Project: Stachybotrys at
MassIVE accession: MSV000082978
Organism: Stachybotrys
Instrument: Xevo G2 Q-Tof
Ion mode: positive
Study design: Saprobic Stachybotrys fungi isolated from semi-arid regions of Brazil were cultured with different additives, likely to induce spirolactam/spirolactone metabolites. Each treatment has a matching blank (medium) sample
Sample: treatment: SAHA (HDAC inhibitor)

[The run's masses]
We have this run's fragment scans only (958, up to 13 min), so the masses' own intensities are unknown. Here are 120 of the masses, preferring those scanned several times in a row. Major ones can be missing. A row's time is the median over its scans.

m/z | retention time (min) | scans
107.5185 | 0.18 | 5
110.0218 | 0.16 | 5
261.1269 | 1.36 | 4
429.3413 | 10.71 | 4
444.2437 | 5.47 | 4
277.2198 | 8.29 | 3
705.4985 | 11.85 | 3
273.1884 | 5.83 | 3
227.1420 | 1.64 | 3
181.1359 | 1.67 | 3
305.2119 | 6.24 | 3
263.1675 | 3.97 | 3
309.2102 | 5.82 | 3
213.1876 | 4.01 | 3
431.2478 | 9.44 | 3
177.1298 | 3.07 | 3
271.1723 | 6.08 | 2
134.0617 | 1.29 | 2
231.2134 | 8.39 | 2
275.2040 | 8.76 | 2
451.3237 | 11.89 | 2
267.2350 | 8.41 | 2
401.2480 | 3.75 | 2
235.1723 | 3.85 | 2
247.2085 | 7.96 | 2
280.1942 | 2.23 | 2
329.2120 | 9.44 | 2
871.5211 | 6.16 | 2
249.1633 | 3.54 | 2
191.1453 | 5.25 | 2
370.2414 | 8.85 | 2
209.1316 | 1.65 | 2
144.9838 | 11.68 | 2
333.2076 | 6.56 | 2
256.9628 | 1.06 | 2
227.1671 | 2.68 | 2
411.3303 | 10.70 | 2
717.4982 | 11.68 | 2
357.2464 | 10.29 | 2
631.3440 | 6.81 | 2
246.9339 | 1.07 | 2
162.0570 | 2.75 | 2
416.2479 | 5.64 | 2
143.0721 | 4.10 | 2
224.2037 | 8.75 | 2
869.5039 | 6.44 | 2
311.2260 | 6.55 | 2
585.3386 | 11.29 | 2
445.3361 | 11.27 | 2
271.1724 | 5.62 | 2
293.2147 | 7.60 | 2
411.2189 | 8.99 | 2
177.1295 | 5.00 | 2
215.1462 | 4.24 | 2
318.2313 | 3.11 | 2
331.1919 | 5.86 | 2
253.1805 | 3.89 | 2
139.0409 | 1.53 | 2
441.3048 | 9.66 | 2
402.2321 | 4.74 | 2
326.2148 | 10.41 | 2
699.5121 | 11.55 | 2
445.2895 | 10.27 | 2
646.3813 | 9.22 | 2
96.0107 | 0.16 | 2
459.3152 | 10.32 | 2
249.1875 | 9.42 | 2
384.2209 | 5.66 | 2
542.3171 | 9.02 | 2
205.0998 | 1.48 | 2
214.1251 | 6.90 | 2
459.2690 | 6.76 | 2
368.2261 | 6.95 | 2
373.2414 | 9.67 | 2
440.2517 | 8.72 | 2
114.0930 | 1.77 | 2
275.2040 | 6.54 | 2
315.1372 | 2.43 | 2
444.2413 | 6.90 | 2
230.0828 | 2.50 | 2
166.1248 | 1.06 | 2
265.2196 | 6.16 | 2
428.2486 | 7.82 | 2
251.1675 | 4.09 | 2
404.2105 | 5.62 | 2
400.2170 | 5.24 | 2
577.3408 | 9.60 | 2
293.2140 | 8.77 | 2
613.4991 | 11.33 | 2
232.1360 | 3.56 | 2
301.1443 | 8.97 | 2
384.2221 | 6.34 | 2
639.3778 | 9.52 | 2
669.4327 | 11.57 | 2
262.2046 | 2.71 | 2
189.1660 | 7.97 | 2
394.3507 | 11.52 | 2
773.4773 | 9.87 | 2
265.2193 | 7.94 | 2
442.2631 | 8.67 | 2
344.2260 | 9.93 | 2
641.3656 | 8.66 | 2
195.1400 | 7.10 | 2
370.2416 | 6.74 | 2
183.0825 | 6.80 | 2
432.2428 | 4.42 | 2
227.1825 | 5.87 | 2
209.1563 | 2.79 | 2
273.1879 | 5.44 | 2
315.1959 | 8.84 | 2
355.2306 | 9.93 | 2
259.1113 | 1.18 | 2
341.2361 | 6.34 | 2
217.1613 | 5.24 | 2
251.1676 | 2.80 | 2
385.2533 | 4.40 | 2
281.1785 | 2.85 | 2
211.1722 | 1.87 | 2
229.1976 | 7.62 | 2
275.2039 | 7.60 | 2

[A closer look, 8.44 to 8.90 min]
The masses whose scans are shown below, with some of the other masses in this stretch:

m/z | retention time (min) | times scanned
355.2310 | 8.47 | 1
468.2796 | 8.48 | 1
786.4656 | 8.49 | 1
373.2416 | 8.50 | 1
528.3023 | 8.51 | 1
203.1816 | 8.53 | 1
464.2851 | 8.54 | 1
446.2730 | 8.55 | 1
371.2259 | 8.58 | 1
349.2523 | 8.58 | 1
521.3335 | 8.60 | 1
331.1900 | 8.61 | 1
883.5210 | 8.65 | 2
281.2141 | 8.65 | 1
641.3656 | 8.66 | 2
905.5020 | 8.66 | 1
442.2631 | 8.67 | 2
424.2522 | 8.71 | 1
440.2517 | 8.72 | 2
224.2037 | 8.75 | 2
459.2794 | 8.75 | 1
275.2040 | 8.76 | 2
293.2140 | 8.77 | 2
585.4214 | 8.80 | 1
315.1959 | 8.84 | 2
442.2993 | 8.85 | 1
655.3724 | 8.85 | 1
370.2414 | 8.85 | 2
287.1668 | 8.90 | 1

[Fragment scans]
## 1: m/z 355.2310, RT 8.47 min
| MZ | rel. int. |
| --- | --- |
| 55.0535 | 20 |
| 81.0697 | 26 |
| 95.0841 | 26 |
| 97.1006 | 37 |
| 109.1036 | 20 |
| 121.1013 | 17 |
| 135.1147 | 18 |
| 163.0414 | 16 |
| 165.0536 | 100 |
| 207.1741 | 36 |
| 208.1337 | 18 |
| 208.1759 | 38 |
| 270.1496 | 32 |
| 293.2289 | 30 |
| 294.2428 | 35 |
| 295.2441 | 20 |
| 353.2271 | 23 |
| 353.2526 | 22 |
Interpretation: Ion formula probably C23H31O3+.

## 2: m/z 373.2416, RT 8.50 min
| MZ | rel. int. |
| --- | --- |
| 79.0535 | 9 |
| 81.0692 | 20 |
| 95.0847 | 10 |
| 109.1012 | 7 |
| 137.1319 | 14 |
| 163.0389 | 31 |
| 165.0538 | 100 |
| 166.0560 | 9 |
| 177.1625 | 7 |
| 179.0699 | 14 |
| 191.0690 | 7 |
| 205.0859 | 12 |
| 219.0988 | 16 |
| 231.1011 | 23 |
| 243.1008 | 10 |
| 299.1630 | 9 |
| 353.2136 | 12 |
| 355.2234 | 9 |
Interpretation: Ion formula probably C23H33O4+. This ion alone may not settle the call.
Peak formulas, by exact mass:
  m/z 79.0535 C6H7+
  m/z 81.0692 C6H9+
  m/z 95.0847 C7H11+
  m/z 109.1012 C8H13+
  m/z 137.1319 C10H17+
  m/z 163.0389 C9H7O3+
  m/z 165.0538 C9H9O3+
  m/z 177.1625 C13H21+
  m/z 179.0699 C10H11O3+
  m/z 191.0690 C11H11O3+
  m/z 205.0859 C12H13O3+
  m/z 231.1011 C14H15O3+
  m/z 243.1008 C15H15O3+
  m/z 299.1630 C19H23O3+

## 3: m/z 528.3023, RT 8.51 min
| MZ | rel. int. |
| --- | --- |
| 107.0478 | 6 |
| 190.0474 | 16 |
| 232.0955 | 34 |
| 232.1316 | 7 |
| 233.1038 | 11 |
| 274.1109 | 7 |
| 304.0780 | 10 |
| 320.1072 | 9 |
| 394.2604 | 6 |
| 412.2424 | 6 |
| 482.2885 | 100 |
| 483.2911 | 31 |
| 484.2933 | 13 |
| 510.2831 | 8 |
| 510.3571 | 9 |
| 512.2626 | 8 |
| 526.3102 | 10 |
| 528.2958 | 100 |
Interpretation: Neutral losses: CH2O2 to 482.2885. No formula scored well. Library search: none.

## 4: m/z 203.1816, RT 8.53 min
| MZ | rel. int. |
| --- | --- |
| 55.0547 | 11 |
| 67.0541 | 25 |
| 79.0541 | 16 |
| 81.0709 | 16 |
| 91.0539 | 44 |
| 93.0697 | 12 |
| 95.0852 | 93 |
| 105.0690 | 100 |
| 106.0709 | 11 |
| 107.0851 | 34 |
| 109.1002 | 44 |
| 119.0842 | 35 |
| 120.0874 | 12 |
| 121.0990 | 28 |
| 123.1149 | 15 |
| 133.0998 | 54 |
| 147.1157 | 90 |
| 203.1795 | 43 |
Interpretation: Composition C15H23+; not identified further.
Peak formulas, by exact mass:
  m/z 55.0547 C4H7+
  m/z 67.0541 C5H7+
  m/z 79.0541 C6H7+
  m/z 91.0539 C7H7+
  m/z 93.0697 C7H9+
  m/z 95.0852 C7H11+
  m/z 105.0690 C8H9+
  m/z 107.0851 C8H11+
  m/z 109.1002 C8H13+
  m/z 119.0842 C9H11+
  m/z 147.1157 C11H15+
  m/z 203.1795 C15H23+ (precursor)

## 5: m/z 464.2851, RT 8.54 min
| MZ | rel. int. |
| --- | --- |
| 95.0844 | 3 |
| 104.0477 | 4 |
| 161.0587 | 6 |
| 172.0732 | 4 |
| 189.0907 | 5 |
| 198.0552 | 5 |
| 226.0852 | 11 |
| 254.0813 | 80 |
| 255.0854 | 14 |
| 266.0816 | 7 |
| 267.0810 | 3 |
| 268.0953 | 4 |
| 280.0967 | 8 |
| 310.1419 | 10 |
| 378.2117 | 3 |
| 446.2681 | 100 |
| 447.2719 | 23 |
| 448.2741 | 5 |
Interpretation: Ion formula probably C29H38NO4+.
Peak formulas, by exact mass:
  m/z 161.0587 C10H9O2+
  m/z 189.0907 C12H13O2+
  m/z 198.0552 C12H8NO2+
  m/z 226.0852 C14H12NO2+
  m/z 254.0813 C15H12NO3+
  m/z 266.0816 C16H12NO3+
  m/z 280.0967 C17H14NO3+
  m/z 310.1419 C19H20NO3+
  m/z 446.2681 C29H36NO3+

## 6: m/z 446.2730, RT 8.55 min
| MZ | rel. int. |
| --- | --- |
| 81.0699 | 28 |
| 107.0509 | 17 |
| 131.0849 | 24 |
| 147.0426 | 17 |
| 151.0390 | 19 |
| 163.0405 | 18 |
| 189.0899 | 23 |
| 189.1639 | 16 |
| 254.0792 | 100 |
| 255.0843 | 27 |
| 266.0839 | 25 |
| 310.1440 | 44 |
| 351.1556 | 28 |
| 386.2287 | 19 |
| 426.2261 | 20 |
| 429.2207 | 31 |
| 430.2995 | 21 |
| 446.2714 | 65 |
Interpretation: Ion formula probably C29H36NO3+.

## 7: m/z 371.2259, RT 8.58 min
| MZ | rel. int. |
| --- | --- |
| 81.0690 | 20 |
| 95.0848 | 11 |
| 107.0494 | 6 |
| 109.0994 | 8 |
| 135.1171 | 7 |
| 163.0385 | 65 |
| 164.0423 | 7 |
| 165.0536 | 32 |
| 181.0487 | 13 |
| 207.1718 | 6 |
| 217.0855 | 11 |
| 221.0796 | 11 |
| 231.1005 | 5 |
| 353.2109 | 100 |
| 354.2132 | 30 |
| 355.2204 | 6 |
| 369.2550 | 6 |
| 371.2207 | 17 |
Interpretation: Composition C23H31O4+; not identified further.
Candidates, with the chance of each:
  Daurichromenic acid, CC(C)=CCCC(C)=CCCC1(C)C=Cc2c(cc(C)c(C(=O)O)c2O)O1 as [M+H]+: 10%
  CC(C)=CCCC(C)=CCCC1(C)Oc2c(C=O)c(CO)cc(O)c2CC1O as [M+H-H2O]+: 10%
  none of these: 80%
Peak formulas, by exact mass:
  m/z 81.0690 C6H9+
  m/z 95.0848 C7H11+
  m/z 107.0494 C7H7O+
  m/z 135.1171 C10H15+
  m/z 163.0385 C9H7O3+
  m/z 165.0536 C9H9O3+
  m/z 181.0487 C9H9O4+
  m/z 217.0855 C13H13O3+
  m/z 221.0796 C12H13O4+
  m/z 231.1005 C14H15O3+
  m/z 353.2109 C23H29O3+
  m/z 371.2207 C23H31O4+ (precursor)

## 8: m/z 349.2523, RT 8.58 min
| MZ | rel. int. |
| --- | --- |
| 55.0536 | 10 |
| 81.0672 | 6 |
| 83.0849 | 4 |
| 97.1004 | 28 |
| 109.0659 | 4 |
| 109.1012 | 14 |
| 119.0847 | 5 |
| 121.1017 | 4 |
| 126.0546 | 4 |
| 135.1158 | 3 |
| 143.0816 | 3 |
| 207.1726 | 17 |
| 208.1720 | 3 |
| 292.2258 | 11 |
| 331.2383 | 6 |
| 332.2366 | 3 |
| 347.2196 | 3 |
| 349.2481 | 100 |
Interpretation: Ion formula probably C20H33N2O3+.
Peak formulas, by exact mass:
  m/z 55.0536 C4H7+
  m/z 83.0849 C6H11+
  m/z 97.1004 C7H13+
  m/z 109.1012 C8H13+
  m/z 119.0847 C9H11+
  m/z 126.0546 C6H8NO2+
  m/z 135.1158 C10H15+
  m/z 143.0816 C6H11N2O2+
  m/z 207.1726 C14H23O+
  m/z 292.2258 C18H30NO2+
  m/z 331.2383 C20H31N2O2+
  m/z 349.2481 C20H33N2O3+ (precursor)

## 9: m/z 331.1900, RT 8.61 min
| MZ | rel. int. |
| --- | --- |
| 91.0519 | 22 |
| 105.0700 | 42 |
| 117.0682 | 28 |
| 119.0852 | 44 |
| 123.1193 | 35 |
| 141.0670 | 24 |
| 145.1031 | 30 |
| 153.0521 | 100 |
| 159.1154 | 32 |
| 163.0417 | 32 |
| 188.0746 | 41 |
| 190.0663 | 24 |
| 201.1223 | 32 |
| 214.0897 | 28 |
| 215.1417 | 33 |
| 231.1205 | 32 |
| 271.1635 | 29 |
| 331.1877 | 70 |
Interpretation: Ion formula probably C18H28NaO4+.

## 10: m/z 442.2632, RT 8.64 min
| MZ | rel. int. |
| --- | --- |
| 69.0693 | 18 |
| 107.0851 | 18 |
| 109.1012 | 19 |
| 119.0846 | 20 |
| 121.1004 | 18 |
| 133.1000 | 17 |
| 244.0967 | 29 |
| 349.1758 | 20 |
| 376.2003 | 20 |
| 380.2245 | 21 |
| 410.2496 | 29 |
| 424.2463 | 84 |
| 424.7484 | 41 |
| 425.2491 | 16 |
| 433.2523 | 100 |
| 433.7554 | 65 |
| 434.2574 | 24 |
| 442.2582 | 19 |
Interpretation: Ion C26H36NO5+, likely [M+H]+ of C26H35NO5; structure open.

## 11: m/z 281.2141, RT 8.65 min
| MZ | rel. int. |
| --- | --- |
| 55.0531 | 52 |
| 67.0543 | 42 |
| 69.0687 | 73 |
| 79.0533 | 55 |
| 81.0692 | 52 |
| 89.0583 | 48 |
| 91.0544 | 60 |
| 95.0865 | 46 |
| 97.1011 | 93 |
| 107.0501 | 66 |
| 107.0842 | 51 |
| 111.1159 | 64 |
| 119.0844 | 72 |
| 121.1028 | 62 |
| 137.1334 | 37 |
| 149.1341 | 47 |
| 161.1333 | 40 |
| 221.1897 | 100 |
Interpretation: Ion C17H29O3+, likely [M+H]+ of C17H28O3; structure open.
Candidates for C17H28O3 [M+H]+, with the chance of each:
  juvenile hormone II, CCC1(C)OC1CCC(C)=CCCC(C)=CC(=O)OC: 8%
  COC(=O)CCC1C(=O)CCC2C(C)(C)CCCC12C: 7%
  none of these: 85%
Peak formulas, by exact mass:
  m/z 55.0531 C4H7+
  m/z 67.0543 C5H7+
  m/z 69.0687 C5H9+
  m/z 79.0533 C6H7+
  m/z 81.0692 C6H9+
  m/z 91.0544 C7H7+
  m/z 97.1011 C7H13+
  m/z 107.0842 C8H11+
  m/z 111.1159 C8H15+
  m/z 119.0844 C9H11+
  m/z 221.1897 C15H25O+

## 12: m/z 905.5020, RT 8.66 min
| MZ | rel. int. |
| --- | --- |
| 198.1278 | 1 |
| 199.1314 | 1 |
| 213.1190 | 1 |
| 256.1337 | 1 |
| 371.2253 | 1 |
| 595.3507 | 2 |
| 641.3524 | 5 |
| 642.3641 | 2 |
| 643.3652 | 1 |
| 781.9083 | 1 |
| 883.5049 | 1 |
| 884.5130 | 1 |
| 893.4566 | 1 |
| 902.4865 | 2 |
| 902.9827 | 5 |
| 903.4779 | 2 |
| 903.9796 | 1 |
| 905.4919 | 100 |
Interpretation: Ion formula probably C52H70N2NaO10+. This ion alone may not settle the call.
Peak formulas, by exact mass:
  m/z 198.1278 C14H16N+
  m/z 256.1337 C16H18NO2+
  m/z 371.2253 C16H35O9+
  m/z 641.3524 C37H50N2NaO6+
  m/z 905.4919 C52H70N2NaO10+ (precursor)

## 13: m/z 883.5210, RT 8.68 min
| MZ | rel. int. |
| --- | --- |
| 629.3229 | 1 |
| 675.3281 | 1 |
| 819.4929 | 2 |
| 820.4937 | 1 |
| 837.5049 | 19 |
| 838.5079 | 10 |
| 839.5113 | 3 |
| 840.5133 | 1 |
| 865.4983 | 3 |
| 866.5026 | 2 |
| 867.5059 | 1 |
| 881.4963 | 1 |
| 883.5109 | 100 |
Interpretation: Neutral losses: H2O to 865.4983, CH2O2 to 837.5049. No formula scored well. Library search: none.

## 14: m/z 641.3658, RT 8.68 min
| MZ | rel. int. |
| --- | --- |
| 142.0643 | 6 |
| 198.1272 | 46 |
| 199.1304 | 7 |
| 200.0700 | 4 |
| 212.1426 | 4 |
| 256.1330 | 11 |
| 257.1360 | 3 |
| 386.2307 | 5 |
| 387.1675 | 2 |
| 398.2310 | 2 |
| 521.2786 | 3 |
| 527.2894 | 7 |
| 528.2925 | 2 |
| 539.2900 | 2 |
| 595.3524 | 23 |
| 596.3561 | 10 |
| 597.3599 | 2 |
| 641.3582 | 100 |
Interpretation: Neutral losses: CH2O2 to 595.3524. Fragments with one fitting formula: 142.0643 C10H8N+. No formula scored well. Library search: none.

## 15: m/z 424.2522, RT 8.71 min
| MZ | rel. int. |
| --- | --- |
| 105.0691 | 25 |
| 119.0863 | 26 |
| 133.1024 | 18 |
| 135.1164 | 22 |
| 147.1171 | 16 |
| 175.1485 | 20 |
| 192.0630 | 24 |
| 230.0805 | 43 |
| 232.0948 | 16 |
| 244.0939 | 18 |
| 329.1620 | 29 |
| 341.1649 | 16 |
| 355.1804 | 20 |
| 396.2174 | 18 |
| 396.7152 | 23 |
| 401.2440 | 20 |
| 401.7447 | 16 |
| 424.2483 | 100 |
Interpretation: Elutes with scan 10, and together they fit one molecule, C26H35NO5, as [M+H]+ there and [M+H-H2O]+ here. The ion is then C26H34NO4+.
Peak formulas, by exact mass:
  m/z 105.0691 C8H9+
  m/z 119.0863 C9H11+
  m/z 135.1164 C10H15+
  m/z 147.1171 C11H15+
  m/z 175.1485 C13H19+
  m/z 230.0805 C13H12NO3+
  m/z 232.0948 C13H14NO3+
  m/z 329.1620 C19H23NO4+•
  m/z 396.2174 C24H30NO4+
  m/z 424.2483 C26H34NO4+ (precursor)

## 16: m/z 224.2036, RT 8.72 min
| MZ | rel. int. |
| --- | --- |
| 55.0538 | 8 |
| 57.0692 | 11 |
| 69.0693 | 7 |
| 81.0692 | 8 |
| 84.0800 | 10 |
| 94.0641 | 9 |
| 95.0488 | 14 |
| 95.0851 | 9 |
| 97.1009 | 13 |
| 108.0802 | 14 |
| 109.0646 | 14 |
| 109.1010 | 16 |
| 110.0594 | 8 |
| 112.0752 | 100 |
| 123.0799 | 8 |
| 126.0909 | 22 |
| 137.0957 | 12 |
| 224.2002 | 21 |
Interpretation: Ion C14H26NO+, likely [M+H]+ of C14H25NO; structure open.
Peak formulas, by exact mass:
  m/z 55.0538 C4H7+
  m/z 57.0692 C4H9+
  m/z 69.0693 C5H9+
  m/z 81.0692 C6H9+
  m/z 84.0800 C5H10N+
  m/z 94.0641 C6H8N+
  m/z 95.0488 C6H7O+
  m/z 95.0851 C7H11+
  m/z 97.1009 C7H13+
  m/z 108.0802 C7H10N+
  m/z 109.0646 C7H9O+
  m/z 109.1010 C8H13+
  m/z 110.0594 C6H8NO+
  m/z 112.0752 C6H10NO+
  m/z 123.0799 C8H11O+
  m/z 126.0909 C7H12NO+
  m/z 137.0957 C9H13O+
  m/z 224.2002 C14H26NO+ (precursor)

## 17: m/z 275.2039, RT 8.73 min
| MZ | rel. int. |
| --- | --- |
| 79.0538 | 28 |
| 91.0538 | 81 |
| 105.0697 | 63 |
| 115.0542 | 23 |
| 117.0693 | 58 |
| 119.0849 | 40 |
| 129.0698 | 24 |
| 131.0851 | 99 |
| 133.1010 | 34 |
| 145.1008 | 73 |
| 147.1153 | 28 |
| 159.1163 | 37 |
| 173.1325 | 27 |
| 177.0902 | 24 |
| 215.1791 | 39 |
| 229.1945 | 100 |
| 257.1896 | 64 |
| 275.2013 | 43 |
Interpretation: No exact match. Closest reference: a known compound, CC1CCC2C(C(=O)O)=CC3(O)CC(C)(C)CC123 ([M+H-H2O]+ 233.1536), shifted by +42.0470 (+C3H6). That gives C18H27O2+. The scaffold is a hypothesis.
Peak formulas, by exact mass:
  m/z 79.0538 C6H7+
  m/z 91.0538 C7H7+
  m/z 105.0697 C8H9+
  m/z 115.0542 C9H7+
  m/z 117.0693 C9H9+
  m/z 119.0849 C9H11+
  m/z 129.0698 C10H9+
  m/z 131.0851 C10H11+
  m/z 145.1008 C11H13+
  m/z 159.1163 C12H15+
  m/z 173.1325 C13H17+
  m/z 177.0902 C11H13O2+
  m/z 215.1791 C16H23+
  m/z 229.1945 C17H25+
  m/z 257.1896 C18H25O+
  m/z 275.2013 C18H27O2+ (precursor)

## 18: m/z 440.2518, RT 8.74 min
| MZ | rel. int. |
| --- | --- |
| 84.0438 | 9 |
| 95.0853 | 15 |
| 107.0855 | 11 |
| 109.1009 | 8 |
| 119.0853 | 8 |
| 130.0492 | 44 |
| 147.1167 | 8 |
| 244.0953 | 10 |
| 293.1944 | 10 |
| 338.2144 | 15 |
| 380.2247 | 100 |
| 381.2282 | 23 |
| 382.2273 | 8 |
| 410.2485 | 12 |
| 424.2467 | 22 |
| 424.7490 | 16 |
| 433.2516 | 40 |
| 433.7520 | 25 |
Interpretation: Ion formula probably C23H38NO5S+.
Peak formulas, by exact mass:
  m/z 84.0438 C4H6NO+
  m/z 95.0853 C7H11+
  m/z 107.0855 C8H11+
  m/z 109.1009 C8H13+
  m/z 119.0853 C9H11+
  m/z 130.0492 C5H8NO3+
  m/z 147.1167 C11H15+
  m/z 293.1944 C18H29OS+
  m/z 338.2144 C19H32NO2S+
  m/z 380.2247 C21H34NO3S+

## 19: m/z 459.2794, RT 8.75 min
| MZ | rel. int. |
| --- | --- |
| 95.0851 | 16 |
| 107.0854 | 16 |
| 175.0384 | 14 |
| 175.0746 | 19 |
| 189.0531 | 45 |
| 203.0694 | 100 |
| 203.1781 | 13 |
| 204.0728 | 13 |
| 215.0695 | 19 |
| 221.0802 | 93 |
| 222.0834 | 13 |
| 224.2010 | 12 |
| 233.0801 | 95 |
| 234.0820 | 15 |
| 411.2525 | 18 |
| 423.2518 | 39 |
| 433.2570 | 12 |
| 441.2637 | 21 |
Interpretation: Composition C27H39O6+; not identified further.
Peak formulas, by exact mass:
  m/z 95.0851 C7H11+
  m/z 107.0854 C8H11+
  m/z 175.0384 C10H7O3+
  m/z 175.0746 C11H11O2+
  m/z 189.0531 C11H9O3+
  m/z 203.0694 C12H11O3+
  m/z 203.1781 C15H23+
  m/z 215.0695 C13H11O3+
  m/z 221.0802 C12H13O4+
  m/z 233.0801 C13H13O4+
  m/z 411.2525 C26H35O4+
  m/z 423.2518 C27H35O4+
  m/z 433.2570 C25H37O6+
  m/z 441.2637 C27H37O5+

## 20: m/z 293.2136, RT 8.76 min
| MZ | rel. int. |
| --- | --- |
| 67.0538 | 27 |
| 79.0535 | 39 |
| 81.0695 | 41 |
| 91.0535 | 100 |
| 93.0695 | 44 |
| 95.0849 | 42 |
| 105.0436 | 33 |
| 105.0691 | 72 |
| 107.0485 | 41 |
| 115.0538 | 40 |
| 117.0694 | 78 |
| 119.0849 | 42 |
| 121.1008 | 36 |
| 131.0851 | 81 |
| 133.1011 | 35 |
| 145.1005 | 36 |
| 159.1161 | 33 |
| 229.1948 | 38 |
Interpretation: Composition C18H29O3+; not identified further.
Peak formulas, by exact mass:
  m/z 67.0538 C5H7+
  m/z 79.0535 C6H7+
  m/z 81.0695 C6H9+
  m/z 91.0535 C7H7+
  m/z 93.0695 C7H9+
  m/z 95.0849 C7H11+
  m/z 105.0691 C8H9+
  m/z 107.0485 C7H7O+
  m/z 115.0538 C9H7+
  m/z 117.0694 C9H9+
  m/z 119.0849 C9H11+
  m/z 131.0851 C10H11+
  m/z 145.1005 C11H13+
  m/z 159.1161 C12H15+
  m/z 229.1948 C17H25+

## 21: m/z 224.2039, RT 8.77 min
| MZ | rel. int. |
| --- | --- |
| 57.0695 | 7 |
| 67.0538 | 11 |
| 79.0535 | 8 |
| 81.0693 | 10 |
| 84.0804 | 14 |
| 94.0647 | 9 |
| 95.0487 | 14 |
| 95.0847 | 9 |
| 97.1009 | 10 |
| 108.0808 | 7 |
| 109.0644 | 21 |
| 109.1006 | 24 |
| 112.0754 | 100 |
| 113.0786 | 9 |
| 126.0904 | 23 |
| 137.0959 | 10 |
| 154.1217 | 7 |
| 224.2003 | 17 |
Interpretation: Ion C14H26NO+, likely [M+H]+ of C14H25NO; structure open.
Peak formulas, by exact mass:
  m/z 57.0695 C4H9+
  m/z 67.0538 C5H7+
  m/z 79.0535 C6H7+
  m/z 81.0693 C6H9+
  m/z 84.0804 C5H10N+
  m/z 94.0647 C6H8N+
  m/z 95.0487 C6H7O+
  m/z 95.0847 C7H11+
  m/z 97.1009 C7H13+
  m/z 108.0808 C7H10N+
  m/z 109.0644 C7H9O+
  m/z 109.1006 C8H13+
  m/z 112.0754 C6H10NO+
  m/z 126.0904 C7H12NO+
  m/z 137.0959 C9H13O+
  m/z 154.1217 C9H16NO+
  m/z 224.2003 C14H26NO+ (precursor)

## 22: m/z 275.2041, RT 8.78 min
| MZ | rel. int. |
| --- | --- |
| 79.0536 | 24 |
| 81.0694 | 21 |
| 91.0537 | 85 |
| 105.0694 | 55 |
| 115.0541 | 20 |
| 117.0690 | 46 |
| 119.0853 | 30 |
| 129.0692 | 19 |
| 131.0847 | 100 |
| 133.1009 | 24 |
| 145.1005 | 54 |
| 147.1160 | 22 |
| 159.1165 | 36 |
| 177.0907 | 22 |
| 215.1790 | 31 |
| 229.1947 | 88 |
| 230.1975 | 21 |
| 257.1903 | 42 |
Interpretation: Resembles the [M+H-H2O]+ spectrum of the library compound (CC1CCC2C(C(=O)O)=CC3(O)CC(C)(C)CC123, m/z 233.1536); the precursor differs by +C3H6. That gives C18H27O2+. The scaffold is a hypothesis.
Peak formulas, by exact mass:
  m/z 79.0536 C6H7+
  m/z 81.0694 C6H9+
  m/z 91.0537 C7H7+
  m/z 105.0694 C8H9+
  m/z 115.0541 C9H7+
  m/z 117.0690 C9H9+
  m/z 119.0853 C9H11+
  m/z 129.0692 C10H9+
  m/z 131.0847 C10H11+
  m/z 145.1005 C11H13+
  m/z 147.1160 C11H15+
  m/z 159.1165 C12H15+
  m/z 177.0907 C11H13O2+
  m/z 229.1947 C17H25+
  m/z 257.1903 C18H25O+

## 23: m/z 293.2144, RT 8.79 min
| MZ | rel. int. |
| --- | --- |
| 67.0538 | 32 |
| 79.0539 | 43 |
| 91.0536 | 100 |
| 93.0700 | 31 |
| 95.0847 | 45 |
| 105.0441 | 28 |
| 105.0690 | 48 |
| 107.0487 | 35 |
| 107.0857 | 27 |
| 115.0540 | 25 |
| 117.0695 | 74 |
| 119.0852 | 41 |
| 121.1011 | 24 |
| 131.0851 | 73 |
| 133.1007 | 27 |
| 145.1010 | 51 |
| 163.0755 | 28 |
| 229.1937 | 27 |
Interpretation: Composition C18H29O3+; not identified further.
Peak formulas, by exact mass:
  m/z 67.0538 C5H7+
  m/z 79.0539 C6H7+
  m/z 91.0536 C7H7+
  m/z 93.0700 C7H9+
  m/z 95.0847 C7H11+
  m/z 105.0690 C8H9+
  m/z 107.0487 C7H7O+
  m/z 107.0857 C8H11+
  m/z 115.0540 C9H7+
  m/z 117.0695 C9H9+
  m/z 119.0852 C9H11+
  m/z 131.0851 C10H11+
  m/z 145.1010 C11H13+
  m/z 163.0755 C10H11O2+
  m/z 229.1937 C17H25+

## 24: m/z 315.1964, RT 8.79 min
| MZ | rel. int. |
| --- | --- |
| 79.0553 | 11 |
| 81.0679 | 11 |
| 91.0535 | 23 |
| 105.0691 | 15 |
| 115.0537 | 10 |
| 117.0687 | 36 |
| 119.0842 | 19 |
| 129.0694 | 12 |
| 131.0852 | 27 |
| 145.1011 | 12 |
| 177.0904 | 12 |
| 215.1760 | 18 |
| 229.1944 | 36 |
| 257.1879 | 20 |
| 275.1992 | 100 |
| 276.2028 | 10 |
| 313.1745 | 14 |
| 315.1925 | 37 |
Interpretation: Composition C18H28NaO3+; not identified further. This ion alone may not settle the call.
Peak formulas, by exact mass:
  m/z 91.0535 C7H7+
  m/z 105.0691 C8H9+
  m/z 115.0537 C9H7+
  m/z 117.0687 C9H9+
  m/z 119.0842 C9H11+
  m/z 129.0694 C10H9+
  m/z 131.0852 C10H11+
  m/z 145.1011 C11H13+
  m/z 177.0904 C11H13O2+
  m/z 229.1944 C17H25+
  m/z 315.1925 C18H28NaO3+ (precursor)

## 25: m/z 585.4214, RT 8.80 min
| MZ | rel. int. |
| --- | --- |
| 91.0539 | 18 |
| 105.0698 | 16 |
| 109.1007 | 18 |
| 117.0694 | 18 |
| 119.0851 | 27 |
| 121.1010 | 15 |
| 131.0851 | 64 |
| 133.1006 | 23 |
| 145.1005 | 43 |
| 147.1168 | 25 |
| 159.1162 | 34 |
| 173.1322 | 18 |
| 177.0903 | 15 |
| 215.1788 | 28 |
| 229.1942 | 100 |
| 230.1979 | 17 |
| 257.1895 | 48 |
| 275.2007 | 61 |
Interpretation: Composition C36H57O6+; not identified further.
Peak formulas, by exact mass:
  m/z 91.0539 C7H7+
  m/z 105.0698 C8H9+
  m/z 109.1007 C8H13+
  m/z 117.0694 C9H9+
  m/z 119.0851 C9H11+
  m/z 131.0851 C10H11+
  m/z 145.1005 C11H13+
  m/z 147.1168 C11H15+
  m/z 159.1162 C12H15+
  m/z 173.1322 C13H17+
  m/z 177.0903 C11H13O2+
  m/z 215.1788 C16H23+
  m/z 229.1942 C17H25+
  m/z 257.1895 C18H25O+
  m/z 275.2007 C18H27O2+

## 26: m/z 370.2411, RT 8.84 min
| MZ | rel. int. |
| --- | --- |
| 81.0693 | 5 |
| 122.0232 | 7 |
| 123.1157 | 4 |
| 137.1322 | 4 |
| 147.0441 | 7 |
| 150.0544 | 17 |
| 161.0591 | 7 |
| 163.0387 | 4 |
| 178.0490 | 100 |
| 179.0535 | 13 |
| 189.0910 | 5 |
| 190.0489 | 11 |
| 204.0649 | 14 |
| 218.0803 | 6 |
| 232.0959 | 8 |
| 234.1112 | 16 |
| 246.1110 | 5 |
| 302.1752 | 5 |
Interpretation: Composition C23H32NO3+; not identified further. Class: Prenol lipids.
Peak formulas, by exact mass:
  m/z 81.0693 C6H9+
  m/z 122.0232 C6H4NO2+
  m/z 123.1157 C9H15+
  m/z 137.1322 C10H17+
  m/z 147.0441 C9H7O2+
  m/z 150.0544 C8H8NO2+
  m/z 161.0591 C10H9O2+
  m/z 163.0387 C9H7O3+
  m/z 178.0490 C9H8NO3+
  m/z 189.0910 C12H13O2+
  m/z 190.0489 C10H8NO3+
  m/z 204.0649 C11H10NO3+
  m/z 218.0803 C12H12NO3+
  m/z 232.0959 C13H14NO3+
  m/z 234.1112 C13H16NO3+
  m/z 246.1110 C14H16NO3+
  m/z 302.1752 C18H24NO3+

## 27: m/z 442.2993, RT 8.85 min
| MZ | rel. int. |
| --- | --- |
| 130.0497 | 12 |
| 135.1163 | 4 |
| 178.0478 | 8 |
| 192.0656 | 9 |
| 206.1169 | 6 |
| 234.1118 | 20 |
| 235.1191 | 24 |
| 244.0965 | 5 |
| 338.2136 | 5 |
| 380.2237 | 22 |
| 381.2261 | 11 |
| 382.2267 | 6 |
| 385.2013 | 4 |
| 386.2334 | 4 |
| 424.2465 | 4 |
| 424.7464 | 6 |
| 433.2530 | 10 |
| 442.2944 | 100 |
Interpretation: Ion formula probably C27H40NO4+.
Peak formulas, by exact mass:
  m/z 130.0497 C5H8NO3+
  m/z 135.1163 C10H15+
  m/z 192.0656 C10H10NO3+
  m/z 206.1169 C12H16NO2+
  m/z 234.1118 C13H16NO3+
  m/z 235.1191 C13H17NO3+•
  m/z 244.0965 C14H14NO3+
  m/z 380.2237 C24H30NO3+
  m/z 386.2334 C23H32NO4+
  m/z 442.2944 C27H40NO4+ (precursor)

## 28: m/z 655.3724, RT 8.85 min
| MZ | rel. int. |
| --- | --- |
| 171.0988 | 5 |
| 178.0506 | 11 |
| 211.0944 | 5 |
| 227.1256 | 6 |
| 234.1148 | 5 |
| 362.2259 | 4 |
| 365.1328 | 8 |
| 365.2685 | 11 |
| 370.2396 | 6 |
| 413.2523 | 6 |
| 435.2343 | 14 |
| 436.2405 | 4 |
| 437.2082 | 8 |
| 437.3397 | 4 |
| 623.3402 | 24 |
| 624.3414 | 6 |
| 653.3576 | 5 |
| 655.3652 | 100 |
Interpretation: Neutral losses: CH4O to 623.3402. No formula scored well. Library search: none.

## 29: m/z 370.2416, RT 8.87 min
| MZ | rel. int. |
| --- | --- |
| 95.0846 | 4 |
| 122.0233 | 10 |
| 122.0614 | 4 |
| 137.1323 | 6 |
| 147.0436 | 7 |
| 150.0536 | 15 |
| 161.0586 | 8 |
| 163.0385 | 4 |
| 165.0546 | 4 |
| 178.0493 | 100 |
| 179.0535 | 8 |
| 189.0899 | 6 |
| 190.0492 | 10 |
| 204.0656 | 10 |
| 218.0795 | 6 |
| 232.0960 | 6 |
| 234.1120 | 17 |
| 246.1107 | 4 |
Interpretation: Composition C23H32NO3+; not identified further.
Peak formulas, by exact mass:
  m/z 95.0846 C7H11+
  m/z 122.0233 C6H4NO2+
  m/z 137.1323 C10H17+
  m/z 147.0436 C9H7O2+
  m/z 150.0536 C8H8NO2+
  m/z 161.0586 C10H9O2+
  m/z 163.0385 C9H7O3+
  m/z 165.0546 C9H9O3+
  m/z 178.0493 C9H8NO3+
  m/z 189.0899 C12H13O2+
  m/z 190.0492 C10H8NO3+
  m/z 204.0656 C11H10NO3+
  m/z 218.0795 C12H12NO3+
  m/z 232.0960 C13H14NO3+
  m/z 234.1120 C13H16NO3+
  m/z 246.1107 C14H16NO3+

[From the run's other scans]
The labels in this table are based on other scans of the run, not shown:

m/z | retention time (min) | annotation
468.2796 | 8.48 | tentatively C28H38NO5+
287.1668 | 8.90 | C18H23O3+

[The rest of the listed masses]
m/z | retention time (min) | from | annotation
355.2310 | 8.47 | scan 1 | tentatively C23H31O3+
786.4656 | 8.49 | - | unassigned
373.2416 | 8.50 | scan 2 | tentatively C23H33O4+
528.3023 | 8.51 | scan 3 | unassigned
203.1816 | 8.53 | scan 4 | C15H23+
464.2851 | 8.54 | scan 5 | tentatively C29H38NO4+
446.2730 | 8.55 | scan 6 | tentatively C29H36NO3+
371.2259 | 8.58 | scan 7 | C23H31O4+
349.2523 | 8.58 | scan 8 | tentatively C20H33N2O3+
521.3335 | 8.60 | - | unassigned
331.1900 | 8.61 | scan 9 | tentatively C18H28NaO4+
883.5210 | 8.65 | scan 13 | unassigned
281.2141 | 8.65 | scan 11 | probably C17H28O3 [M+H]+
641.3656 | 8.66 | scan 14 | unassigned
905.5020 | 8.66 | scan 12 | tentatively C52H70N2NaO10+
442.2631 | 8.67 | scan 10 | probably C26H35NO5 [M+H]+
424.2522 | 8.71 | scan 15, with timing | probably [M+H-H2O]+ of the molecule that gives 442.2631 (C26H35NO5)
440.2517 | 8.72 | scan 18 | tentatively C23H38NO5S+
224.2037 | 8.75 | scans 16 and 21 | probably C14H25NO [M+H]+
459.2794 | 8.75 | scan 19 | C27H39O6+
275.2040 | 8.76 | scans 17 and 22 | C18H27O2+
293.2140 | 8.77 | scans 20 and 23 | C18H29O3+
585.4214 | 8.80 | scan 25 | C36H57O6+
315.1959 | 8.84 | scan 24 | probably C18H28NaO3+
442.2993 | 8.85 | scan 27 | tentatively C27H40NO4+
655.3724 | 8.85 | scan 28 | unassigned
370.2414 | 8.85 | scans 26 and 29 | C23H32NO3+

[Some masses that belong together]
- At 8.67 min, 2 masses probably come from one molecule, C26H35NO5: 442.2631 [M+H]+ and 424.2522 [M+H-H2O]+.